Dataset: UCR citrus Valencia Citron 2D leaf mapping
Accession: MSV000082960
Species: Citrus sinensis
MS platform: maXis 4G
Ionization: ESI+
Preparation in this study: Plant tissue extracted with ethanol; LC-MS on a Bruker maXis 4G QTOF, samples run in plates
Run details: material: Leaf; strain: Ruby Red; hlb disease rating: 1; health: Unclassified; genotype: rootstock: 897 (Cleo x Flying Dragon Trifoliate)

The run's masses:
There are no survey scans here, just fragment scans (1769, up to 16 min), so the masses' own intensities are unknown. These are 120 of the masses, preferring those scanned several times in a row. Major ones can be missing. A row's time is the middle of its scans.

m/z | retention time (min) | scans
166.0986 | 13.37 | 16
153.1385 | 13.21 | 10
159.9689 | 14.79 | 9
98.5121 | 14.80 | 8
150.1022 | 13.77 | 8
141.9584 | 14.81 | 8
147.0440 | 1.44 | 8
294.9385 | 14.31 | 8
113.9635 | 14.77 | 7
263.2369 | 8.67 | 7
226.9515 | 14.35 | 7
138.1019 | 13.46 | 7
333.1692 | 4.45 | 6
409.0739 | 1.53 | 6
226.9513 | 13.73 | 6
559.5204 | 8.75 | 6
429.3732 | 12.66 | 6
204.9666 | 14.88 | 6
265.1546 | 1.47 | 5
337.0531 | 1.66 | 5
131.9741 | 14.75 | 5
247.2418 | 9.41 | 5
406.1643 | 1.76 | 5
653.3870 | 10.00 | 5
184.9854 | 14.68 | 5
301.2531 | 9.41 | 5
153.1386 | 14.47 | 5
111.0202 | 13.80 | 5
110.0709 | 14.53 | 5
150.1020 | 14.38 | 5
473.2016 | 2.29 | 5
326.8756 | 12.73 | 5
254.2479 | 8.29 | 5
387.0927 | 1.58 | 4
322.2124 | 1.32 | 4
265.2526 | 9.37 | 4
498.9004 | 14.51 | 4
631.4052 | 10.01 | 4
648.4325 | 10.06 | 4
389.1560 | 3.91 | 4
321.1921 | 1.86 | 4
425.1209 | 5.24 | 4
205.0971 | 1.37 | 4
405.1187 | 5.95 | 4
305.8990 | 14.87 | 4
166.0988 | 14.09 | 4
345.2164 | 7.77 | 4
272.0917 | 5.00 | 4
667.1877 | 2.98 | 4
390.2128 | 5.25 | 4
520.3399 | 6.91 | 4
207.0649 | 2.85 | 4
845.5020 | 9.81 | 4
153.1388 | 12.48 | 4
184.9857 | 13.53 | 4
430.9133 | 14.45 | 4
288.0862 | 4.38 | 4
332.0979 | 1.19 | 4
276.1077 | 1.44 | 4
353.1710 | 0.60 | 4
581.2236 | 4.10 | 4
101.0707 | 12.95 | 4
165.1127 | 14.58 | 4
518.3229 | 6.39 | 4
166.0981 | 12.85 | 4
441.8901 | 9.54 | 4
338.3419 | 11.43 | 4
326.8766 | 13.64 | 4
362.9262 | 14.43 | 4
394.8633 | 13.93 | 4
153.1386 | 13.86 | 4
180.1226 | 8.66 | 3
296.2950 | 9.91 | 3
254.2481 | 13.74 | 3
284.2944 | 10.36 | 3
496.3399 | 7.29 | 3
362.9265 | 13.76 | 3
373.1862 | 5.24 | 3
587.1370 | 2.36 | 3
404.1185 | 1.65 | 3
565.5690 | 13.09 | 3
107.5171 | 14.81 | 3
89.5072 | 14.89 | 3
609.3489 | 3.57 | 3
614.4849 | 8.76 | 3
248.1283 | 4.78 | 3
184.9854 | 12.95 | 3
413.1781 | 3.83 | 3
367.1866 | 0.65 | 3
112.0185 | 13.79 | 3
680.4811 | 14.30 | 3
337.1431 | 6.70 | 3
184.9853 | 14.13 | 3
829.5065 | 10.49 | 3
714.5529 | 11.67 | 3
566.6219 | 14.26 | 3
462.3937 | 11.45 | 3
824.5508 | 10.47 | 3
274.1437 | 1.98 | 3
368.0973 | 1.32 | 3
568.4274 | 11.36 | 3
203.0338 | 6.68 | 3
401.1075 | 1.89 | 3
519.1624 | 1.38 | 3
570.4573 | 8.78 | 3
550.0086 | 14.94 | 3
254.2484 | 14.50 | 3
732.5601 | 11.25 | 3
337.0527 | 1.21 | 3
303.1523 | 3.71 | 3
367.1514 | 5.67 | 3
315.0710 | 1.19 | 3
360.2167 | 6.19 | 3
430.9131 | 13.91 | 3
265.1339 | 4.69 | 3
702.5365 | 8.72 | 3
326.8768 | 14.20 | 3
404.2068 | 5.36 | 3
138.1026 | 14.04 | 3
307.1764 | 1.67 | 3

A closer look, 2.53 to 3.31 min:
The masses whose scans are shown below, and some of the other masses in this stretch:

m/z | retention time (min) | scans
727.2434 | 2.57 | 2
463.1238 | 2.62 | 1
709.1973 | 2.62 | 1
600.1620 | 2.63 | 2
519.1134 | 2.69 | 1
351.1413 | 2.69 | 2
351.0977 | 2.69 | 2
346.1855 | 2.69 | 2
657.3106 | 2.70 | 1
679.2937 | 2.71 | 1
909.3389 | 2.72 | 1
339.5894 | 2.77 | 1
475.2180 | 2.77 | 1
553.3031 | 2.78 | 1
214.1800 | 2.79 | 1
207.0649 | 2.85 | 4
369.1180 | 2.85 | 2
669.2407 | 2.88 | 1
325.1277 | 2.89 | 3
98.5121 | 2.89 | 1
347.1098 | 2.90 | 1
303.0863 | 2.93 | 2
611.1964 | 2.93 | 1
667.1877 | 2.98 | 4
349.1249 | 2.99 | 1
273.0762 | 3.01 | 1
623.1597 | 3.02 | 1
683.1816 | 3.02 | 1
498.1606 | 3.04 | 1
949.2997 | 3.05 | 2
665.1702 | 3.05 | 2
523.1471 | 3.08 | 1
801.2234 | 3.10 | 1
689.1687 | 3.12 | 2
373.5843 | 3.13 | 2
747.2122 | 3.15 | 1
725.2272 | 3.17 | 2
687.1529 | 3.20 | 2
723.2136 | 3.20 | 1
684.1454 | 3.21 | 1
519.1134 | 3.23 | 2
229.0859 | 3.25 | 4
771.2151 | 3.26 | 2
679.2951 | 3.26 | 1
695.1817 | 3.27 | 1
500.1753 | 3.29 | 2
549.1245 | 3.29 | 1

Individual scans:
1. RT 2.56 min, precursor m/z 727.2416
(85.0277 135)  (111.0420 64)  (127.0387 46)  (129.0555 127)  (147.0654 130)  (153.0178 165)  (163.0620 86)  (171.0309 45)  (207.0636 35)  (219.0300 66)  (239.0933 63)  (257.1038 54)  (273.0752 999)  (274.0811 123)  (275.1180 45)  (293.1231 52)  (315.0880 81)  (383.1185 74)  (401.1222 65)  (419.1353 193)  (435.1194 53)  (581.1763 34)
Ion C33H43O18+, likely [M+H]+ of C33H42O18; structure open. Confidence 0.96. Class: Flavonoids.
Peaks:
- 85.0277: C4H5O2+
- 127.0387: C6H7O3+
- 129.0555: C6H9O3+
- 147.0654: C6H11O4+
- 153.0178: C7H5O4+
- 219.0300: C11H7O5+
- 257.1038: C12H17O6+
- 273.0752: C15H13O5+
- 293.1231: C12H21O8+
- 315.0880: C17H15O6+
- 383.1185: C14H23O12+
- 401.1222: C21H21O8+
Structure candidates for C33H42O18 [M+H]+, most likely first:
- Naringin 6''-rhamnoside, CC1OC(OCC2OC(Oc3cc(O)c4c(c3)OC(c3ccc(O)cc3)CC4=O)C(OC3OC(C)C(O)C(O)C3O)C(O)C2O)C(O)C(O)C1O (16%)
- CC1OC(OC2C(OC3C(Oc4cc(O)c5c(c4)OC(c4ccc(O)cc4)CC5=O)OC(CO)C(O)C3O)OC(C)C(O)C2O)C(O)C(O)C1O (in silico) (4%)
- none of these (80%)

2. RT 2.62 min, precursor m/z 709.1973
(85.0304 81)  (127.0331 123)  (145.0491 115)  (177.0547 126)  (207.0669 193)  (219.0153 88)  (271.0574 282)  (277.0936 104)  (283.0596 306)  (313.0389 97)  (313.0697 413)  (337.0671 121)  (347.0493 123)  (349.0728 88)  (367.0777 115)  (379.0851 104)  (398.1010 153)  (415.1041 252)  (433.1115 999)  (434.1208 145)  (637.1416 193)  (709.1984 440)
Best ion formula, uncertain: C32H37O18+. Confidence 0.81.
Peaks:
- 145.0491: C6H9O4+
- 177.0547: C10H9O3+
- 271.0574: C15H11O5+
- 277.0936: C11H17O8+
- 283.0596: C16H11O5+
- 313.0389: C9H13O12+
- 313.0697: C17H13O6+
- 379.0851: C14H19O12+
- 433.1115: C21H21O10+
- 637.1416: C28H29O17+ loss of C4H8O
- 709.1984: C32H37O18+ (precursor)

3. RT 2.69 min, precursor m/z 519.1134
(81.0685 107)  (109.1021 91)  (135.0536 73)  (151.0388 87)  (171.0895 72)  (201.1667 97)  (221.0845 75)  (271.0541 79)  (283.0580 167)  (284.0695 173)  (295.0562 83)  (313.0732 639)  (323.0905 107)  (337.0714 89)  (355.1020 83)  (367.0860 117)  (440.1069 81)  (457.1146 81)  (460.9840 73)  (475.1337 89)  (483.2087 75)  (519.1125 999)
Best ion formula, uncertain: C24H23O13+.

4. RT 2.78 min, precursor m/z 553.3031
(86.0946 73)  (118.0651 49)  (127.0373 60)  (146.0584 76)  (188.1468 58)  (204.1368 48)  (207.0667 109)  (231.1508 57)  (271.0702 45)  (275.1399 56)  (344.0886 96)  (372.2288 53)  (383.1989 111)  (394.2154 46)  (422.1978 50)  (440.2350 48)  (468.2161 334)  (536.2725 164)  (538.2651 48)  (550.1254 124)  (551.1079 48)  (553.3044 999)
Ion C30H41N4O6+, likely [M+H]+ of C30H40N4O6; structure open. This scan alone may not settle the call. Confidence 0.85.
Peaks:
- 118.0651: C8H8N+
- 204.1368: C13H18NO+
- 231.1508: C14H19N2O+
- 271.0702: C14H11N2O4+
- 275.1399: C15H19N2O3+
- 344.0886: C16H14N3O6+
- 440.2350: C28H30N3O2+
- 536.2725: C30H38N3O6+ loss of NH3
- 553.3044: C30H41N4O6+ (precursor)

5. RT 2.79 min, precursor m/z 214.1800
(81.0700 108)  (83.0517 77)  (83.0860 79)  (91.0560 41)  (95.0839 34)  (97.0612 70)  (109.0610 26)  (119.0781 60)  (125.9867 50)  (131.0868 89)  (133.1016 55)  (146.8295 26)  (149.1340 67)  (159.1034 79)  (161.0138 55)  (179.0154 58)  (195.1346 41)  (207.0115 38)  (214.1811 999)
The ion is C12H24NO2+.

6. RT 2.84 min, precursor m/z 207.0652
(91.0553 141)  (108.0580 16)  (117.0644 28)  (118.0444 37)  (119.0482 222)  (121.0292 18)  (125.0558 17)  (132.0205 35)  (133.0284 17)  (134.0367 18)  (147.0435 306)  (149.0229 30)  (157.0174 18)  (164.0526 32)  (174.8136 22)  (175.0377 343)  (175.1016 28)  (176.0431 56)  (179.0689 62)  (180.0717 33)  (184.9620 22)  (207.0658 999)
The ion is C11H11O4+. Confidence 1.00. Class: Cinnamic acids and derivatives.
Peaks:
- 91.0553: C7H7+ loss of C4H4O4
- 119.0482: C8H7O+ loss of C3H4O3
- 121.0292: C7H5O2+ loss of C4H6O2
- 133.0284: C8H5O2+ loss of C3H6O2
- 147.0435: C9H7O2+ loss of C2H4O2
- 149.0229: C8H5O3+ loss of C3H6O
- 175.0377: C10H7O3+ loss of CH4O
- 179.0689: C10H11O3+ loss of CO
- 207.0658: C11H11O4+ (precursor)

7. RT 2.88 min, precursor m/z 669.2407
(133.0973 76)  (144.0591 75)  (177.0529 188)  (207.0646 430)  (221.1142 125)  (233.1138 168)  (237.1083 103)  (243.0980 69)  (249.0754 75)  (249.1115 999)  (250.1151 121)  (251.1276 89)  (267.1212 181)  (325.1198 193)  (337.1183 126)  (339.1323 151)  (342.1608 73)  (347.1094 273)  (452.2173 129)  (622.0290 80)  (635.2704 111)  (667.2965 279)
Best ion formula, uncertain: C31H41O16+. Confidence 0.60.
Peaks:
- 177.0529: C10H9O3+
- 207.0646: C11H11O4+
- 249.0754: C13H13O5+
- 249.1115: C14H17O4+
- 251.1276: C14H19O4+
- 267.1212: C14H19O5+
- 325.1198: C23H17O2+
- 347.1094: C18H19O7+

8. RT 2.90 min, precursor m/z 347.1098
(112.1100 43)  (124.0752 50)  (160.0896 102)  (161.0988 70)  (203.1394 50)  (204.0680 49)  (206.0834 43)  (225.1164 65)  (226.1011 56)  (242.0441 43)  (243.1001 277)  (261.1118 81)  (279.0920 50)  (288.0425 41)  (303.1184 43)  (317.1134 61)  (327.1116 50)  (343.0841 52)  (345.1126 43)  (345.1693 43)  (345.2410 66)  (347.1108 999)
The ion is C16H20NaO7+. Another ion of the same compound would help confirm this.

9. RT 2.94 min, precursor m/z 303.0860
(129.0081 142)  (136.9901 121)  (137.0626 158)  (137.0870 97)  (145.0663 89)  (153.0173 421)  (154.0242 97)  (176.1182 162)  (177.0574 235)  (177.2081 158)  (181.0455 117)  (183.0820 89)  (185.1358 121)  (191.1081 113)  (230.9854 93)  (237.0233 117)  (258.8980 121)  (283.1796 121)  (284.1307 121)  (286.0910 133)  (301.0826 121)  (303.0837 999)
Best ion formula, uncertain: C16H15O6+. May be an in-source fragment.

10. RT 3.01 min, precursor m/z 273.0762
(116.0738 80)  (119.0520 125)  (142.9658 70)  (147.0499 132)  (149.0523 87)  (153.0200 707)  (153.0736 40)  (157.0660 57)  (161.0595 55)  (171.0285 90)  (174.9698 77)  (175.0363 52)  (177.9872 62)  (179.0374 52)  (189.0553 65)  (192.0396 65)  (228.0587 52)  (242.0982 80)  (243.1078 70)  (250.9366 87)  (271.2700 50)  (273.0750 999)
Ion C15H13O5+, likely [M+H]+ of C15H12O5; structure open.

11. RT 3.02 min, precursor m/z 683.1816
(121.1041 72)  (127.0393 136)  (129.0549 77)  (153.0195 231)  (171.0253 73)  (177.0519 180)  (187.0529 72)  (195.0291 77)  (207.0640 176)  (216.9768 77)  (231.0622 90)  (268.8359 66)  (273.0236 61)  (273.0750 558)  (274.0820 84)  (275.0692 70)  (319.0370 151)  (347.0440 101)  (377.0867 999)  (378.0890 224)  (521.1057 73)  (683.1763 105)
The ion is C30H35O18+. Confidence 0.90.
Peaks:
- 127.0393: C6H7O3+
- 129.0549: C6H9O3+
- 195.0291: C9H7O5+
- 207.0640: C11H11O4+
- 273.0236: C10H9O9+
- 273.0750: C15H13O5+
- 275.0692: C18H11O3+
- 347.0440: C9H15O14+
- 377.0867: C18H17O9+
- 521.1057: C27H21O11+
- 683.1763: C30H35O18+ (precursor)

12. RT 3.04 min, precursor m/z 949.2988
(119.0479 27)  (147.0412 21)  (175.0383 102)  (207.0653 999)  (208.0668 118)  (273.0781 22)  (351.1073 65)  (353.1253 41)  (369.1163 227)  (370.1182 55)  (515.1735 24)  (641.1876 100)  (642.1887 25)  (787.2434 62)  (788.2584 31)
Ion C44H53O23+, likely [M+H]+ of C44H52O23; structure open. Confidence 0.96.
Peaks:
- 175.0383: C10H7O3+
- 207.0653: C11H11O4+
- 351.1073: C17H19O8+
- 353.1253: C17H21O8+
- 369.1163: C17H21O9+
- 787.2434: C38H43O18+ loss of C6H10O5

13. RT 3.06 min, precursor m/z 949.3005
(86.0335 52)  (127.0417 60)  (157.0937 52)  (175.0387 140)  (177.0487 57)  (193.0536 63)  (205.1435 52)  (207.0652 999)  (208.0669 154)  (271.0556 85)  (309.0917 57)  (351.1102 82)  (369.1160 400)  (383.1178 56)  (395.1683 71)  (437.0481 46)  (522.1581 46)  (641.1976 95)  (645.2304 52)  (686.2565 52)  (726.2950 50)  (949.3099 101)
Ion C44H53O23+, likely [M+H]+ of C44H52O23; structure open. This scan alone may not settle the call. Confidence 0.91.
Peaks:
- 175.0387: C10H7O3+
- 205.1435: C10H21O4+
- 207.0652: C11H11O4+
- 309.0917: C22H13O2+
- 351.1102: C10H23O13+
- 369.1160: C17H21O9+
- 383.1178: C14H23O12+
- 395.1683: C20H27O8+
- 437.0481: C22H13O10+
- 645.2304: C36H37O11+

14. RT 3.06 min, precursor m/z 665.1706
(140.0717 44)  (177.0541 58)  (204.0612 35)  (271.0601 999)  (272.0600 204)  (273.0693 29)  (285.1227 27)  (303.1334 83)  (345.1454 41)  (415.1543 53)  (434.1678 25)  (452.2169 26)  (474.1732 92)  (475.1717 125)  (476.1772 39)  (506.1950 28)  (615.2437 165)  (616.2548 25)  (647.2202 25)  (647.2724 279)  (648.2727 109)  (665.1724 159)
Best ion formula, uncertain: C30H33O17+. Confidence 0.80.
Peaks:
- 177.0541: C10H9O3+
- 271.0601: C15H11O5+
- 345.1454: C23H21O3+
- 415.1543: C26H23O5+
- 475.1717: C28H27O7+ loss of C2H6O10
- 665.1724: C30H33O17+ (precursor)

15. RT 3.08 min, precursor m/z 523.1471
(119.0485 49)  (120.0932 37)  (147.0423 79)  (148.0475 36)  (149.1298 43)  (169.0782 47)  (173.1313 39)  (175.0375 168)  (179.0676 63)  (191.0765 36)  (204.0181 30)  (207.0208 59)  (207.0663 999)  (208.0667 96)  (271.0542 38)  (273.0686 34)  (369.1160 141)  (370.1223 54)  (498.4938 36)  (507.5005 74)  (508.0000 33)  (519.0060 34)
Ion C24H27O13+, likely [M+H]+ of C24H26O13; structure open. Confidence 0.91. Class: Organooxygen compounds.
Peaks:
- 119.0485: C8H7O+
- 147.0423: C9H7O2+
- 175.0375: C10H7O3+
- 207.0663: C11H11O4+
- 369.1160: C17H21O9+ loss of C7H6O4

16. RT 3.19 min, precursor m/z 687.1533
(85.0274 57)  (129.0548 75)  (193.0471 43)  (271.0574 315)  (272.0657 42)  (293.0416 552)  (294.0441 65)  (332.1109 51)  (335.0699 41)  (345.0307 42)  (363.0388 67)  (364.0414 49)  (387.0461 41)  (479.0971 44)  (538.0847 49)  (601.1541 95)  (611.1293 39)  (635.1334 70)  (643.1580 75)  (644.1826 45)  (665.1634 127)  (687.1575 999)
Best ion formula, uncertain: C30H32NaO17+. Confidence 0.72.
Peaks:
- 85.0274: C4H5O2+
- 129.0548: C6H9O3+
- 193.0471: C8H10NaO4+
- 387.0461: C20H12NaO7+
- 643.1580: C29H32NaO15+ loss of CO2
- 687.1575: C30H32NaO17+ (precursor)

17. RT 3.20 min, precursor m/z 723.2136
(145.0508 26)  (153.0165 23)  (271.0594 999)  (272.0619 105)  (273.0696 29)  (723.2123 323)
The ion is C33H39O18+. Confidence 1.00. Class: Flavonoids.
Peaks:
- 271.0594: C15H11O5+
- 723.2123: C33H39O18+ (precursor)

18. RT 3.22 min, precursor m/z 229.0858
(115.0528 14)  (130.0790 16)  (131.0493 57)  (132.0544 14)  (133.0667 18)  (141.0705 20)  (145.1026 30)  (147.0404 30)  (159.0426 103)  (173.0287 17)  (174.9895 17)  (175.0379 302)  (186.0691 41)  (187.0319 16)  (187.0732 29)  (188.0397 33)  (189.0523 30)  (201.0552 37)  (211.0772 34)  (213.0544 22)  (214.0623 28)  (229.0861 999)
Ion C14H13O3+, likely [M+H]+ of C14H12O3; structure open. This scan alone may not settle the call. Confidence 0.91.
Peaks:
- 115.0528: C9H7+ loss of C5H6O3
- 131.0493: C9H7O+ loss of C5H6O2
- 141.0705: C11H9+ loss of C3H4O3
- 159.0426: C10H7O2+ loss of C4H6O
- 175.0379: C10H7O3+ loss of C4H6
- 201.0552: C12H9O3+ loss of C2H4
- 213.0544: C13H9O3+ loss of CH4
- 229.0861: C14H13O3+ (precursor)
Structure candidates for C14H12O3 [M+H]+, most likely first:
- Seselin, CC1(C)C=Cc2c(ccc3ccc(=O)oc23)O1 (17%)
- Xanthyletin, CC1(C)C=Cc2cc3ccc(=O)oc3cc2O1 (10%)
- none of these (73%)

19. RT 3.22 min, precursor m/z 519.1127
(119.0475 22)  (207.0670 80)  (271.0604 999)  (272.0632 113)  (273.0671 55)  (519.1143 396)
The ion is C24H23O13+. Confidence 1.00.
Peaks:
- 271.0604: C15H11O5+
- 519.1143: C24H23O13+ (precursor)

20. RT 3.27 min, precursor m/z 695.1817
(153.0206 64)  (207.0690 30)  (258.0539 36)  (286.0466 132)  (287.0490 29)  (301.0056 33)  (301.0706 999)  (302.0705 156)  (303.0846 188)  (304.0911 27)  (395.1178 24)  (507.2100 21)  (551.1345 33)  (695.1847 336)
Ion C31H35O18+, likely [M+H]+ of C31H34O18; structure open. Confidence 0.90. Class: Flavonoids.
Peaks:
- 301.0706: C16H13O6+
- 303.0846: C16H15O6+
- 695.1847: C31H35O18+ (precursor)

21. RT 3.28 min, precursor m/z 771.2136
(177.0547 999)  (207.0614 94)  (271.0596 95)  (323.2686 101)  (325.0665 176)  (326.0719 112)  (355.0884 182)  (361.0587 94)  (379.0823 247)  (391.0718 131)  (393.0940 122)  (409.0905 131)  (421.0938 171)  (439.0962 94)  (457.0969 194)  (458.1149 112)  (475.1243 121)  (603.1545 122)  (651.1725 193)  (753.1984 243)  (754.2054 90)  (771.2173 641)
Best ion formula, uncertain: C37H39O18+. Confidence 0.88.
Peaks:
- 177.0547: C10H9O3+
- 271.0596: C15H11O5+
- 355.0884: C12H19O12+
- 361.0587: C10H17O14+
- 379.0823: C21H15O7+
- 393.0940: C22H17O7+
- 409.0905: C22H17O8+
- 439.0962: C12H23O17+
- 457.0969: C19H21O13+
- 603.1545: C25H31O17+ loss of C12H8O
- 651.1725: C33H31O14+ loss of C4H8O4
- 753.1984: C37H37O17+ loss of H2O
- 771.2173: C37H39O18+ (precursor)

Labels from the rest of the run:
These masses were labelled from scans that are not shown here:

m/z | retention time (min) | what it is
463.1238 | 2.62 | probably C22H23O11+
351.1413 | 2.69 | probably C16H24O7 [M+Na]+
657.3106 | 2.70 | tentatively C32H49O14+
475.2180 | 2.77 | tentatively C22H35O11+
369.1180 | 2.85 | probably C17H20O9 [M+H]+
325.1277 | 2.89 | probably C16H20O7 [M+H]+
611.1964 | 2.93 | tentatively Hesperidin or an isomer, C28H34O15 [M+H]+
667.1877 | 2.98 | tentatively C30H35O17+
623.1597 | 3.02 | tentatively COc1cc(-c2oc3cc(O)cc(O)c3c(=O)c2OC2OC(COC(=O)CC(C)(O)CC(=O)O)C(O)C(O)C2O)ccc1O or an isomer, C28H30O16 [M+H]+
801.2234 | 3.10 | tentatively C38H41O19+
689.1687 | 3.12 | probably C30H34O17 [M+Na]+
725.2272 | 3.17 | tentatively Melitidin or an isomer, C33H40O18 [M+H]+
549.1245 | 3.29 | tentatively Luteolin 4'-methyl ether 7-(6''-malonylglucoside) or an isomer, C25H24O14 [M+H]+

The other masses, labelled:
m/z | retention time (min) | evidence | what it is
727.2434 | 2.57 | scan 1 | probably C33H42O18 [M+H]+
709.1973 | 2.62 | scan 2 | tentatively C32H37O18+
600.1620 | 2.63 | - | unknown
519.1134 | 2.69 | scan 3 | tentatively C24H23O13+
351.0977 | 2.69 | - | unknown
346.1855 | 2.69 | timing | probably [M+NH4]+ of the molecule that gives 351.1413 (C16H24O7)
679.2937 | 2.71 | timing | probably [2M+Na]+ of the molecule that gives 351.1413 (C16H24O7)
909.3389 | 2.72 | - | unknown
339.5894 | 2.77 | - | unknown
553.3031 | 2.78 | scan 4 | probably C30H40N4O6 [M+H]+
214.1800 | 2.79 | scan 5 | probably C12H24NO2+
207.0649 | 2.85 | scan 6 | C11H11O4+
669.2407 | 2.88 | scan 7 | tentatively C31H41O16+
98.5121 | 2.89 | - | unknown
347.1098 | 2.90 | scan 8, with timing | probably [M+Na]+ of the molecule that gives 325.1277 (C16H20O7)
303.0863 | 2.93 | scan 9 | tentatively C16H15O6+
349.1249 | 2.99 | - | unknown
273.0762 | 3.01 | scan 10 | probably C15H12O5 [M+H]+
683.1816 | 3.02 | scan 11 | C30H35O18+
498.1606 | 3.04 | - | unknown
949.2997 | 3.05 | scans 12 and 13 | probably C44H52O23 [M+H]+
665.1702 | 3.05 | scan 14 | tentatively C30H33O17+
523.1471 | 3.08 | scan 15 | probably C24H26O13 [M+H]+
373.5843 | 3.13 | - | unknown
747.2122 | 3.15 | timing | probably [M+Na]+ of the molecule that gives 725.2272 (tentatively Melitidin or an isomer)
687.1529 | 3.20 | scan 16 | tentatively C30H32NaO17+
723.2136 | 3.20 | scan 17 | C33H39O18+
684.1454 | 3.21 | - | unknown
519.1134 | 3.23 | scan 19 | C24H23O13+
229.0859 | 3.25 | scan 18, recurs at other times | probably C14H12O3 [M+H]+ (perhaps background, or a peak's tail)
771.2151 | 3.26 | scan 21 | tentatively C37H39O18+
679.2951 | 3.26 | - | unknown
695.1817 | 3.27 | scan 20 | probably C31H34O18 [M+H]+
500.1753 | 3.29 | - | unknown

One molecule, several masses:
- At 2.69 min, 3 masses probably come from one molecule, C16H24O7: 351.1413 [M+Na]+, 346.1855 [M+NH4]+ and 679.2937 [2M+Na]+.
- At 2.89 min, 2 masses probably come from one molecule, C16H20O7: 325.1277 [M+H]+ and 347.1098 [M+Na]+.
- At 3.17 min, 2 masses probably come from one molecule, tentatively Melitidin or an isomer (C33H40O18): 725.2272 [M+H]+ and 747.2122 [M+Na]+.